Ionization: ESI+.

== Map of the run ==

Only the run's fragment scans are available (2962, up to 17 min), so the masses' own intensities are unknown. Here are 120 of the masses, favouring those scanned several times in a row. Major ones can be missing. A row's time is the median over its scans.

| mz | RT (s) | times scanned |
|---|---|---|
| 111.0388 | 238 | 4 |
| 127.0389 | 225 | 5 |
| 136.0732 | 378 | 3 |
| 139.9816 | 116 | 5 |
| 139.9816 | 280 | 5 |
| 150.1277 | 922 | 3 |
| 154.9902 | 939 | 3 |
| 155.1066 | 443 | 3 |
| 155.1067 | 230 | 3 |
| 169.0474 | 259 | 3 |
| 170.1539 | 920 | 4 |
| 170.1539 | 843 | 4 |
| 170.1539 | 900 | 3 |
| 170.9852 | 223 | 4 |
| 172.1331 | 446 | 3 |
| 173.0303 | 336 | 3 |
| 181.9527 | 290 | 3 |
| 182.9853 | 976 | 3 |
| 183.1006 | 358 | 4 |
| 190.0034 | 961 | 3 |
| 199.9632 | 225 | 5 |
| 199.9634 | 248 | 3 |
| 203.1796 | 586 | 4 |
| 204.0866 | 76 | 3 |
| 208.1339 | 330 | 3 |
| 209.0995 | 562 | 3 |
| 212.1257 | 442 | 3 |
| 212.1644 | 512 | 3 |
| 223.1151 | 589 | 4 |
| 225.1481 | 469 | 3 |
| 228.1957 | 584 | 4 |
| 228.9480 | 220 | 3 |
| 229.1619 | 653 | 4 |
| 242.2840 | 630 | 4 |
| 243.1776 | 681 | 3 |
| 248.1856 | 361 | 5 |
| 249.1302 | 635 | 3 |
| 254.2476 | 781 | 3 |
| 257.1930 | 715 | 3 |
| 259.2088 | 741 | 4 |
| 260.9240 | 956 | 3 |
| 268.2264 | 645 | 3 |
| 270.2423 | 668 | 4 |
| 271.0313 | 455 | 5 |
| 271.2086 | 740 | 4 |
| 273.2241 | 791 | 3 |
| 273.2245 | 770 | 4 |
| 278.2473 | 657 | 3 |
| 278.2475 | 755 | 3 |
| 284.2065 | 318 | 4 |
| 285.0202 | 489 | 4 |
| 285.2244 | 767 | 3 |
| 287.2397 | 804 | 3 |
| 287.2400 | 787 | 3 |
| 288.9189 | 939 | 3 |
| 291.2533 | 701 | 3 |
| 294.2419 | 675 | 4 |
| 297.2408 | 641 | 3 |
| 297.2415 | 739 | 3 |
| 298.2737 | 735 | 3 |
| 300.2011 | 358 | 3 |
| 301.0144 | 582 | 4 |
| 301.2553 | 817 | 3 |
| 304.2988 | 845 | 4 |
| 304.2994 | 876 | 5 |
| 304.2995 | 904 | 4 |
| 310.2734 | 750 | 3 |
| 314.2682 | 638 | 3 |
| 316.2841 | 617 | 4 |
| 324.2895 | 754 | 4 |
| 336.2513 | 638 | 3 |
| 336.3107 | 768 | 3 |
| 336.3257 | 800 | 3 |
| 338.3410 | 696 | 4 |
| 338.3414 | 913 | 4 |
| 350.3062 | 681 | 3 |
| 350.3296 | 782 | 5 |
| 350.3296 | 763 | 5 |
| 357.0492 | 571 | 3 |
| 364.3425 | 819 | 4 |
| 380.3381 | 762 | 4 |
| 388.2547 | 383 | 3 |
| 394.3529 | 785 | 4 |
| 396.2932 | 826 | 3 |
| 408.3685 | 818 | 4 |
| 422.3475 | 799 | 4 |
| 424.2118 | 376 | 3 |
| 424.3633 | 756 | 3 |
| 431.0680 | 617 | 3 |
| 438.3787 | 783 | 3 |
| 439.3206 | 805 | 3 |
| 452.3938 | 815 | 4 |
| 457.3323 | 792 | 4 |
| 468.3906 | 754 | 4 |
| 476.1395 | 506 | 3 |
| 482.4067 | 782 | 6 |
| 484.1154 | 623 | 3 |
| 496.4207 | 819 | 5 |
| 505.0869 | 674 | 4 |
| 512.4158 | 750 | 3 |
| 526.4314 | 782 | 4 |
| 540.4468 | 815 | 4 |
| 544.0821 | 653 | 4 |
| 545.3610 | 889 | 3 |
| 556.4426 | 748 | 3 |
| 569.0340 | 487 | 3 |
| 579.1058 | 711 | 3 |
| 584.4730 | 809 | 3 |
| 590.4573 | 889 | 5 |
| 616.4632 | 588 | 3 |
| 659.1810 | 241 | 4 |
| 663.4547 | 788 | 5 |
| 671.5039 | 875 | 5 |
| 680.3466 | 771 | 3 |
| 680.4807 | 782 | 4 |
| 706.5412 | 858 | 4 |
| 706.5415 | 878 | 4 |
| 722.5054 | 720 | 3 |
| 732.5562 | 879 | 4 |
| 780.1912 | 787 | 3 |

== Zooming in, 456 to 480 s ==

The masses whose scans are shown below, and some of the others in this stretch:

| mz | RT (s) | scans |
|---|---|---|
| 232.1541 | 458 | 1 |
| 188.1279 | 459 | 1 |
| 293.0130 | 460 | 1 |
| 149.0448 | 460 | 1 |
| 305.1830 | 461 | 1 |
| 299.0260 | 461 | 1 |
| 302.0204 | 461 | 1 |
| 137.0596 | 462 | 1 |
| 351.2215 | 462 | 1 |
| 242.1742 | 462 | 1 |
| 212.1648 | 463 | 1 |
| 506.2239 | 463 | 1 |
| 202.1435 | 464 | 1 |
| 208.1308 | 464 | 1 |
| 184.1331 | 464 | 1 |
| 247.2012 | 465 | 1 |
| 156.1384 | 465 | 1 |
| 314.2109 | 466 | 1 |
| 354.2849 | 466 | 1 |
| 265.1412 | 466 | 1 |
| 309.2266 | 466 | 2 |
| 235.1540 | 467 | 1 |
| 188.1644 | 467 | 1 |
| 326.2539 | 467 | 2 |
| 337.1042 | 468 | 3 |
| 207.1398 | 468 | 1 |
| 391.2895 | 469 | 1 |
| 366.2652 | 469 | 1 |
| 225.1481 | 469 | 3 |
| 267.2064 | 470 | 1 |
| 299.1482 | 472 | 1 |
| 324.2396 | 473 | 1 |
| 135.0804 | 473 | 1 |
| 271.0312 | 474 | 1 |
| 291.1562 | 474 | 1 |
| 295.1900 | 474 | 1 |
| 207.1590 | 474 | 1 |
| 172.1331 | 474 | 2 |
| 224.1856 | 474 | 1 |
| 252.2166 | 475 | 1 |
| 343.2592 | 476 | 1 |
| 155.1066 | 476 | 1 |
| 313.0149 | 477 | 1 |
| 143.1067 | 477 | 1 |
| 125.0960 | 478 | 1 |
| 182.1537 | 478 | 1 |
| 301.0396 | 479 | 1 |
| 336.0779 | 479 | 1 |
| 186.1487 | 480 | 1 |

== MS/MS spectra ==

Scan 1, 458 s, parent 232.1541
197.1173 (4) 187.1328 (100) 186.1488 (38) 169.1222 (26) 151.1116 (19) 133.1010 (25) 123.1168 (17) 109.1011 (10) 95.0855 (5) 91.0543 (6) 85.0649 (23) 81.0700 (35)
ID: The ion is C11H22NO4+.
Peaks:
- 81.0700 = C6H9+
- 85.0649 = C5H9O+
- 91.0543 = C7H7+
- 95.0855 = C7H11+
- 109.1011 = C8H13+
- 123.1168 = C9H15+
- 133.1010 = C10H13+
- 151.1116 = C10H15O+
- 169.1222 = C10H17O2+
- 186.1488 = C10H20NO2+
- 187.1328 = C10H19O3+
- 197.1173 = C11H17O3+

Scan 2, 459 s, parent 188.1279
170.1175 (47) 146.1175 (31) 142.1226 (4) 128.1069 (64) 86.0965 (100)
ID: Likely formula C9H17NO3 ([M+H]+, ion C9H18NO3+). Class: Carboxylic acids and derivatives.
Peaks:
- 86.0965 = C5H12N+
- 128.1069 = C7H14NO+
- 142.1226 = C8H16NO+
- 146.1175 = C7H16NO2+
- 170.1175 = C9H16NO2+

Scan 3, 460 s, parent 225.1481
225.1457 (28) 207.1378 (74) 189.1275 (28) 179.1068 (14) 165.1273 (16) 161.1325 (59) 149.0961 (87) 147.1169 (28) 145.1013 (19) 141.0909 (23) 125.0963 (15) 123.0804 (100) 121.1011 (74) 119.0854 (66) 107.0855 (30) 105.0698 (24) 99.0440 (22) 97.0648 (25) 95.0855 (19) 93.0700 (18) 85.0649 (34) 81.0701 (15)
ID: Likely formula C13H20O3 ([M+H]+, ion C13H21O3+).
Peaks:
- 81.0701 = C6H9+
- 85.0649 = C5H9O+
- 93.0700 = C7H9+
- 95.0855 = C7H11+
- 97.0648 = C6H9O+
- 99.0440 = C5H7O2+
- 105.0698 = C8H9+
- 107.0855 = C8H11+
- 119.0854 = C9H11+
- 121.1011 = C9H13+
- 123.0804 = C8H11O+
- 125.0963 = C8H13O+
- 141.0909 = C8H13O2+
- 145.1013 = C11H13+
- 147.1169 = C11H15+
- 149.0961 = C10H13O+
- 161.1325 = C12H17+
- 165.1273 = C11H17O+
- 179.1068 = C11H15O2+
- 189.1275 = C13H17O+
- 207.1378 = C13H19O2+

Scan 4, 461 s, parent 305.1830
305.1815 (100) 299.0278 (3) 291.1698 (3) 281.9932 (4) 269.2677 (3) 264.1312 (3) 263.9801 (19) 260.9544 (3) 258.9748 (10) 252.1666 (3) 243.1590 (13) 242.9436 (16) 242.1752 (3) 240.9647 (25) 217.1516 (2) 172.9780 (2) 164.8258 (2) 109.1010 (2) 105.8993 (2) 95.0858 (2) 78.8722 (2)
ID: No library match. Formula: undetermined. Fragments with one fitting formula: 109.1010 C8H13+, 95.0858 C7H11+.

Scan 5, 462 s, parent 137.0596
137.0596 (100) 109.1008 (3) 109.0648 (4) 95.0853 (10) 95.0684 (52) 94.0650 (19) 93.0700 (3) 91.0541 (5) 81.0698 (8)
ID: Likely formula C8H8O2 ([M+H]+, ion C8H9O2+).

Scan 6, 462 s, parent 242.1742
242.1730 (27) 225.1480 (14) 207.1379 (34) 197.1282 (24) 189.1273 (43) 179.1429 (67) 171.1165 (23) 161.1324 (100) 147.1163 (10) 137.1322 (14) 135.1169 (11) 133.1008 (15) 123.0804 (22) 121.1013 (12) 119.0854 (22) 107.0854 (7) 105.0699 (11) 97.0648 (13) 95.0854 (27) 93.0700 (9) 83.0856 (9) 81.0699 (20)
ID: The ion is C13H24NO3+.
Peaks:
- 81.0699 = C6H9+
- 83.0856 = C6H11+
- 93.0700 = C7H9+
- 95.0854 = C7H11+
- 97.0648 = C6H9O+
- 105.0699 = C8H9+
- 107.0854 = C8H11+
- 119.0854 = C9H11+
- 121.1013 = C9H13+
- 123.0804 = C8H11O+
- 133.1008 = C10H13+
- 135.1169 = C10H15+
- 137.1322 = C10H17+
- 147.1163 = C11H15+
- 161.1324 = C12H17+
- 171.1165 = C13H15+
- 179.1429 = C12H19O+
- 189.1273 = C13H17O+
- 207.1379 = C13H19O2+
- 225.1480 = C13H21O3+
- 242.1730 = precursor

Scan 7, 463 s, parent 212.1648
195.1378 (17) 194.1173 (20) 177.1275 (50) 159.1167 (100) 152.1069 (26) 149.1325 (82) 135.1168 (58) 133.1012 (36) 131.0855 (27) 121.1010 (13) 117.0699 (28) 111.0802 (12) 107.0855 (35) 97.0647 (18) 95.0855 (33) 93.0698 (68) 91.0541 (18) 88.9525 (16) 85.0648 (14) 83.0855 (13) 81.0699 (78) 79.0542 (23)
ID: The ion is C12H22NO2+.
Peaks:
- 79.0542 = C6H7+
- 81.0699 = C6H9+
- 83.0855 = C6H11+
- 85.0648 = C5H9O+
- 91.0541 = C7H7+
- 93.0698 = C7H9+
- 95.0855 = C7H11+
- 97.0647 = C6H9O+
- 107.0855 = C8H11+
- 111.0802 = C7H11O+
- 117.0699 = C9H9+
- 121.1010 = C9H13+
- 131.0855 = C10H11+
- 133.1012 = C10H13+
- 135.1168 = C10H15+
- 149.1325 = C11H17+
- 152.1069 = C9H14NO+
- 159.1167 = C12H15+
- 177.1275 = C12H17O+
- 195.1378 = C12H19O2+

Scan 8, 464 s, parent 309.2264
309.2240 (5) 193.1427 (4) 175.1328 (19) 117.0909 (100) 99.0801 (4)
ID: [M+H]+ of C15H32O6; a weak lead is PPG (5), CC(O)COC(C)COC(C)COC(C)COC(C)CO or something close to it. Class: Organooxygen compounds.
Peaks:
- 99.0801 = C6H11O+
- 117.0909 = C6H13O2+
- 175.1328 = C9H19O3+
- 193.1427 = C9H21O4+
- 309.2240 = precursor
Structure candidates for C15H32O6 [M+H]+, most likely first:
- PPG (5), CC(O)COC(C)COC(C)COC(C)COC(C)CO (0.20)
- OCCCOCCCOCCCOCCCOCCCO (0.10)
- CC(O)COCC(C)OC(C)COCC(C)OC(C)CO (0.08)
- CC(O)COC(C)COCC(C)OCC(C)OCC(C)O (0.05)
- CC(O)COCC(C)OCC(C)OCC(C)OCC(C)O (in silico) (0.03)
- none of these (0.54)

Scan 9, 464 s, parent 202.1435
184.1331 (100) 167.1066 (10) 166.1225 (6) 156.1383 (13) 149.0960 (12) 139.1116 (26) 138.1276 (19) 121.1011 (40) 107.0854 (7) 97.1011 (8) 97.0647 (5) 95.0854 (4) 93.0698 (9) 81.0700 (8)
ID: Tentatively 10-amino-10-oxodecanoic acid, NC(=O)CCCCCCCCC(=O)O (C10H19NO3, [M+H]+). Class: Fatty Acyls.
Peaks:
- 81.0700 = C6H9+
- 93.0698 = C7H9+
- 95.0854 = C7H11+
- 97.0647 = C6H9O+
- 97.1011 = C7H13+
- 107.0854 = C8H11+
- 121.1011 = C9H13+
- 138.1276 = C9H16N+
- 139.1116 = C9H15O+
- 149.0960 = C10H13O+
- 156.1383 = C9H18NO+
- 166.1225 = C10H16NO+
- 167.1066 = C10H15O2+
- 184.1331 = C10H18NO2+
Structure candidates for C10H19NO3 [M+H]+, most likely first:
- 10-amino-10-oxodecanoic acid, NC(=O)CCCCCCCCC(=O)O (0.62)
- 8-amino-3,6-dimethyl-8-oxooctanoic acid, CC(CCC(C)CC(=O)O)CC(N)=O (0.08)
- none of these (0.30)

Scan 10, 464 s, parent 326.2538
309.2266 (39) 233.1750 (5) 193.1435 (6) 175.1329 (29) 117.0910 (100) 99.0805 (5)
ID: Comes out with scan 8, and together they fit one molecule, C15H32O6, as [M+H]+ there and [M+NH4]+ here. [M+NH4]+ of C15H32O6; a weak lead is PPG (5), CC(O)COC(C)COC(C)COC(C)COC(C)CO or something close to it. Class: Organooxygen compounds.
Peaks:
- 99.0805 = C6H11O+
- 117.0910 = C6H13O2+
- 175.1329 = C9H19O3+
- 193.1435 = C9H21O4+
- 233.1750 = C12H25O4+
- 309.2266 = C15H33O6+
Structure candidates for C15H32O6 [M+NH4]+, most likely first:
- PPG (5), CC(O)COC(C)COC(C)COC(C)COC(C)CO (0.33)
- OCCCOCCCOCCCOCCCOCCCO (0.22)
- CC(O)COCC(C)OCC(C)OCC(C)OCC(C)O (in silico) (0.06)
- CC(O)COC(C)COCC(C)OCC(C)OCC(C)O (0.04)
- CC(O)COCC(C)OC(C)COCC(C)OC(C)CO (0.03)
- none of these (0.32)

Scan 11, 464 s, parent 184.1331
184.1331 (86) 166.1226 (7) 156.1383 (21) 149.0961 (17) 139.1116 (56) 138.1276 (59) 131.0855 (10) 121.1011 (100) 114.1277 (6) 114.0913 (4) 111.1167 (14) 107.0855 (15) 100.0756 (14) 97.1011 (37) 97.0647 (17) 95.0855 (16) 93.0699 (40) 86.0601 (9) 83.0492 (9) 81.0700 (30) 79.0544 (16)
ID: Elutes with scan 9, and the two masses fit one molecule, C10H19NO3, as [M+H]+ there and [M+H-H2O]+ here. The ion is then C10H18NO2+.
Peaks:
- 79.0544 = C6H7+
- 81.0700 = C6H9+
- 83.0492 = C5H7O+
- 93.0699 = C7H9+
- 95.0855 = C7H11+
- 97.0647 = C6H9O+
- 97.1011 = C7H13+
- 107.0855 = C8H11+
- 111.1167 = C8H15+
- 121.1011 = C9H13+
- 131.0855 = C10H11+
- 138.1276 = C9H16N+
- 139.1116 = C9H15O+
- 149.0961 = C10H13O+
- 156.1383 = C9H18NO+
- 166.1226 = C10H16NO+
- 184.1331 = precursor

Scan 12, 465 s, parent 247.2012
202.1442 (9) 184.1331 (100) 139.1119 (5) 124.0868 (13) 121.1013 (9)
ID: The ion is C12H27N2O3+.
Peaks:
- 121.1013 = C9H13+
- 139.1119 = C9H15O+
- 184.1331 = C10H18NO2+
- 202.1442 = C10H20NO3+

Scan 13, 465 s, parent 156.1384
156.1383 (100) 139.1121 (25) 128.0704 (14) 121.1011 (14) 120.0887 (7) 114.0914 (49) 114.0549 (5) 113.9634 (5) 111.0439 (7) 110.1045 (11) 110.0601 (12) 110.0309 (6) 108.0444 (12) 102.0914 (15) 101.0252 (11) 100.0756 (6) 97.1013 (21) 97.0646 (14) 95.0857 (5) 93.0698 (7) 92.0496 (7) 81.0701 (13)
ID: Likely formula C9H17NO ([M+H]+, ion C9H18NO+).
Peaks:
- 81.0701 = C6H9+
- 93.0698 = C7H9+
- 95.0857 = C7H11+
- 97.0646 = C6H9O+
- 97.1013 = C7H13+
- 100.0756 = C5H10NO+
- 102.0914 = C5H12NO+
- 114.0914 = C6H12NO+
- 121.1011 = C9H13+
- 139.1121 = C9H15O+
- 156.1383 = precursor

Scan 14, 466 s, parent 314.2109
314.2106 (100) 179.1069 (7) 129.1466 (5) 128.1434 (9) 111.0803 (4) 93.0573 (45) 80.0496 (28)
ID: Likely formula C20H27NO2 ([M+H]+, ion C20H28NO2+).
Peaks:
- 80.0496 = C5H6N+
- 93.0573 = C6H7N+•
- 111.0803 = C7H11O+
- 128.1434 = C8H18N+
- 179.1069 = C11H15O2+
- 314.2106 = precursor
Structure candidates for C20H27NO2 [M+H]+, most likely first:
- 4-[(4-octoxyphenoxy)methyl]pyridine, CCCCCCCCOc1ccc(OCc2ccncc2)cc1 (0.16)
- none of these (0.84)

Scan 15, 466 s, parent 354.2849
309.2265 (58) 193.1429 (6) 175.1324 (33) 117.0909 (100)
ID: Likely formula C17H36O6 ([M+NH4]+, ion C17H40NO6+).
Peaks:
- 117.0909 = C6H13O2+
- 175.1324 = C9H19O3+
- 193.1429 = C9H21O4+
- 309.2265 = C15H33O6+
Structure candidates for C17H36O6 [M+NH4]+, most likely first:
- CCOCC(C)OCC(C)OCC(C)OCC(C)OCC(C)O (0.43)
- CCOC(C)COC(C)COC(C)COC(C)COC(C)CO (0.11)
- CCOCCCOCCCOCCCOCCCOCCCO (in silico) (0.03)
- none of these (0.43)

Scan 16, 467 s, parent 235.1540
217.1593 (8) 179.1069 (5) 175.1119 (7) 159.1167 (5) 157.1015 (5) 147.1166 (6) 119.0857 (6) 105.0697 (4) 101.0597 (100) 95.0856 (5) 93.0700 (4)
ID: Likely formula C11H22O5 ([M+H]+, ion C11H23O5+).
Peaks:
- 93.0700 = C7H9+
- 95.0856 = C7H11+
- 101.0597 = C5H9O2+
- 105.0697 = C8H9+
- 119.0857 = C9H11+

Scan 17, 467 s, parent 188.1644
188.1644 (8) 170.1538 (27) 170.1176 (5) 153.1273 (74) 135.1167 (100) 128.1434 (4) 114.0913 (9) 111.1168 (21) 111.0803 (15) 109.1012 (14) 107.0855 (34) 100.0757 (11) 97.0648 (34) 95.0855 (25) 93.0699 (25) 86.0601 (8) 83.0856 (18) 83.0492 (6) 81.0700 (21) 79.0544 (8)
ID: The ion is C10H22NO2+.
Peaks:
- 79.0544 = C6H7+
- 81.0700 = C6H9+
- 83.0492 = C5H7O+
- 83.0856 = C6H11+
- 86.0601 = C4H8NO+
- 93.0699 = C7H9+
- 95.0855 = C7H11+
- 97.0648 = C6H9O+
- 100.0757 = C5H10NO+
- 107.0855 = C8H11+
- 109.1012 = C8H13+
- 111.0803 = C7H11O+
- 111.1168 = C8H15+
- 114.0913 = C6H12NO+
- 128.1434 = C8H18N+
- 135.1167 = C10H15+
- 153.1273 = C10H17O+
- 170.1538 = C10H20NO+
- 188.1644 = precursor

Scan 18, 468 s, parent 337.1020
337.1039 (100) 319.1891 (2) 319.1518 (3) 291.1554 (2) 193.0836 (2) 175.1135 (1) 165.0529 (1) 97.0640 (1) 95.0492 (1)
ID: Ion formula probably C18H18NaO5+. Another ion of the same compound would help confirm this.

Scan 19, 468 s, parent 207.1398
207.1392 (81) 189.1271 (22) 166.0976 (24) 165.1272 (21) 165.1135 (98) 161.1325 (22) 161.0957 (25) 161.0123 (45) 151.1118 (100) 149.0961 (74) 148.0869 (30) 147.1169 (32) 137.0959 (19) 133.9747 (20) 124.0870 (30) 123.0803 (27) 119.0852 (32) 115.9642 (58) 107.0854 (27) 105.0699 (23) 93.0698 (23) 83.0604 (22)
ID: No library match. Formula: undetermined. Fragments with one fitting formula: 161.1325 C12H17+, 147.1169 C11H15+, 107.0854 C8H11+, 105.0699 C8H9+, 93.0698 C7H9+.

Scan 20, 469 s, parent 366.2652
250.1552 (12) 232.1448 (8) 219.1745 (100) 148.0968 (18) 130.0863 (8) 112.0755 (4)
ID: Ion formula probably C21H36NO4+.
Peaks:
- 112.0755 = C6H10NO+
- 130.0863 = C6H12NO2+
- 148.0968 = C6H14NO3+
- 219.1745 = C15H23O+
- 250.1552 = C15H22O3+•
Structure candidates for C21H35NO4 [M+H]+, most likely first:
- CC(=O)OCCN(CCO)Cc1cc(C(C)(C)C)c(O)c(C(C)(C)C)c1 (in silico) (0.17)
- none of these (0.83)

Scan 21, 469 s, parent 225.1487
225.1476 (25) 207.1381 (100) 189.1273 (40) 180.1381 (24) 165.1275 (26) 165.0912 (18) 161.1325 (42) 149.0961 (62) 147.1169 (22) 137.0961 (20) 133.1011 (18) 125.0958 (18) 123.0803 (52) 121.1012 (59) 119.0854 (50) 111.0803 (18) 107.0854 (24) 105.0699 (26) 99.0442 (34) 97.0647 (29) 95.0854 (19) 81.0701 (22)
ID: Ion formula probably C13H21O3+.
Peaks:
- 81.0701 = C6H9+
- 95.0854 = C7H11+
- 97.0647 = C6H9O+
- 99.0442 = C5H7O2+
- 105.0699 = C8H9+
- 107.0854 = C8H11+
- 111.0803 = C7H11O+
- 119.0854 = C9H11+
- 121.1012 = C9H13+
- 123.0803 = C8H11O+
- 125.0958 = C8H13O+
- 133.1011 = C10H13+
- 137.0961 = C9H13O+
- 147.1169 = C11H15+
- 149.0961 = C10H13O+
- 161.1325 = C12H17+
- 165.0912 = C10H13O2+
- 165.1275 = C11H17O+
- 189.1273 = C13H17O+
- 207.1381 = C13H19O2+
- 225.1476 = precursor

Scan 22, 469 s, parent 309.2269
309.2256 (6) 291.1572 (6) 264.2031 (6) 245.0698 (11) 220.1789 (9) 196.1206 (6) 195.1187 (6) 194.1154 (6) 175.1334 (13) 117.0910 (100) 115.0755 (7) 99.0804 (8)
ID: Likely formula C15H32O6 ([M+H]+, ion C15H33O6+). Class: Organooxygen compounds.
Peaks:
- 99.0804 = C6H11O+
- 115.0755 = C6H11O2+
- 117.0910 = C6H13O2+
- 175.1334 = C9H19O3+
- 309.2256 = precursor
Structure candidates for C15H32O6 [M+H]+, most likely first:
- OCCCOCCCOCCCOCCCOCCCO (0.09)
- PPG (5), CC(O)COC(C)COC(C)COC(C)COC(C)CO (0.06)
- none of these (0.85)

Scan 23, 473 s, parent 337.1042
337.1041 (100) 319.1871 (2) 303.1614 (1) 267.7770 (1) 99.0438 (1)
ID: The ion is C15H22KO6+. Another ion of the same compound would help confirm this.

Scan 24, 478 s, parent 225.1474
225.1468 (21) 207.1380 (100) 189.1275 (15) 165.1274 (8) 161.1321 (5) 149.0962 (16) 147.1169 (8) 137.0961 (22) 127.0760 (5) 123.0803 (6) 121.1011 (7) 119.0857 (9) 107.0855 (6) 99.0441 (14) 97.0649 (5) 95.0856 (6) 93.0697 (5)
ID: The ion is C13H21O3+.
Peaks:
- 93.0697 = C7H9+
- 95.0856 = C7H11+
- 97.0649 = C6H9O+
- 99.0441 = C5H7O2+
- 107.0855 = C8H11+
- 119.0857 = C9H11+
- 121.1011 = C9H13+
- 123.0803 = C8H11O+
- 127.0760 = C7H11O2+
- 137.0961 = C9H13O+
- 147.1169 = C11H15+
- 149.0962 = C10H13O+
- 161.1321 = C12H17+
- 165.1274 = C11H17O+
- 189.1275 = C13H17O+
- 207.1380 = C13H19O2+
- 225.1468 = precursor

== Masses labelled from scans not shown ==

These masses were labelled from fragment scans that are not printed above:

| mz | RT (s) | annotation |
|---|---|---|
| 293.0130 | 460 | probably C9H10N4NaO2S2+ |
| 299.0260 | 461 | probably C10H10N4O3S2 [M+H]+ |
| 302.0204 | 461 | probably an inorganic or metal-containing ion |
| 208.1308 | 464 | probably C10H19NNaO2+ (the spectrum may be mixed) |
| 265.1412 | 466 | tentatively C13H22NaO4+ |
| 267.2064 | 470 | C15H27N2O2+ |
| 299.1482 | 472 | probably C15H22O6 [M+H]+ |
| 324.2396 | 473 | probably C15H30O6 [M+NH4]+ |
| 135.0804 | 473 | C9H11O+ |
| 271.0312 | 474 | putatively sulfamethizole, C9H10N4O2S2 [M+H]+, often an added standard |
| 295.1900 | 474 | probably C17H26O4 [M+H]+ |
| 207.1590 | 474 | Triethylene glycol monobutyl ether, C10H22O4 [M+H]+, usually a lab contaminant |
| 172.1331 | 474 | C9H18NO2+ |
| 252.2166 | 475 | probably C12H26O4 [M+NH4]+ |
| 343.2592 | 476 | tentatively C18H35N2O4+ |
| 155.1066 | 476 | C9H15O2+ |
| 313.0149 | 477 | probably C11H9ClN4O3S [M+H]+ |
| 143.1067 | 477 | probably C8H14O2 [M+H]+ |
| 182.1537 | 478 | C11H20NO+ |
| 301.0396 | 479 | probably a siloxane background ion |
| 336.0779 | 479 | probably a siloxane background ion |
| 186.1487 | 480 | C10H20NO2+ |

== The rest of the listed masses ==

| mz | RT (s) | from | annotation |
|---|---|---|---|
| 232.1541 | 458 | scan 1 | C11H22NO4+ |
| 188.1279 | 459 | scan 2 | probably C9H17NO3 [M+H]+ |
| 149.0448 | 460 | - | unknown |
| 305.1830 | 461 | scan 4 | unknown |
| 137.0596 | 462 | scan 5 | probably C8H8O2 [M+H]+ |
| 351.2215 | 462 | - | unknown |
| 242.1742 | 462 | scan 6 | C13H24NO3+ |
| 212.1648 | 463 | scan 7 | C12H22NO2+ |
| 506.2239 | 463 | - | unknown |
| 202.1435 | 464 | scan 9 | tentatively 10-amino-10-oxodecanoic acid, C10H19NO3 [M+H]+ |
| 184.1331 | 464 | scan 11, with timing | probably [M+H-H2O]+ of the molecule that gives 202.1435 (tentatively 10-amino-10-oxodecanoic acid) |
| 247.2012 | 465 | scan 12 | C12H27N2O3+ |
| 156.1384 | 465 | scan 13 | probably C9H17NO [M+H]+ |
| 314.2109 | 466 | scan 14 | probably C20H27NO2 [M+H]+ |
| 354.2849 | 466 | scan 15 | probably C17H36O6 [M+NH4]+ |
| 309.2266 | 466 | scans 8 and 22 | tentatively PPG (5) or an isomer, C15H32O6 [M+H]+, usually a lab contaminant |
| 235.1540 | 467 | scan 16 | probably C11H22O5 [M+H]+ |
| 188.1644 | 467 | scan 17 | C10H22NO2+ |
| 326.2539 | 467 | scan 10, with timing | probably [M+NH4]+ of the molecule that gives 309.2266 (tentatively PPG (5) or an isomer), usually a lab contaminant |
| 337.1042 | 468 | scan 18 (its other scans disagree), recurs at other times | tentatively C18H18NaO5+ (perhaps background, or a peak's tail) |
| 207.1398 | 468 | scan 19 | unknown |
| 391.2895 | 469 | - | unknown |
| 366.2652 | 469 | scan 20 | tentatively C21H36NO4+ |
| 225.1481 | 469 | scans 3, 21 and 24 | probably C13H20O3 [M+H]+ |
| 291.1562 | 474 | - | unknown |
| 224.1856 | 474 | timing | probably [M+NH4]+ of the molecule that gives 207.1590 (Triethylene glycol monobutyl ether), usually a lab contaminant |
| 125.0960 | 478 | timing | probably [M+H-H2O]+ of the molecule that gives 143.1067 (C8H14O2) |

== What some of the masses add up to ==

- At 464 s, 2 masses probably come from one molecule, tentatively 10-amino-10-oxodecanoic acid (C10H19NO3): 202.1435 [M+H]+ and 184.1331 [M+H-H2O]+.
- At 466 s, 2 masses probably come from one molecule, tentatively PPG (5) or an isomer (C15H32O6), usually a lab contaminant: 309.2266 [M+H]+ and 326.2539 [M+NH4]+.
- At 474 s, 2 masses probably come from one molecule, Triethylene glycol monobutyl ether (C10H22O4), usually a lab contaminant: 207.1590 [M+H]+ and 224.1856 [M+NH4]+.
- At 477 s, 2 masses probably come from one molecule, C8H14O2: 143.1067 [M+H]+ and 125.0960 [M+H-H2O]+.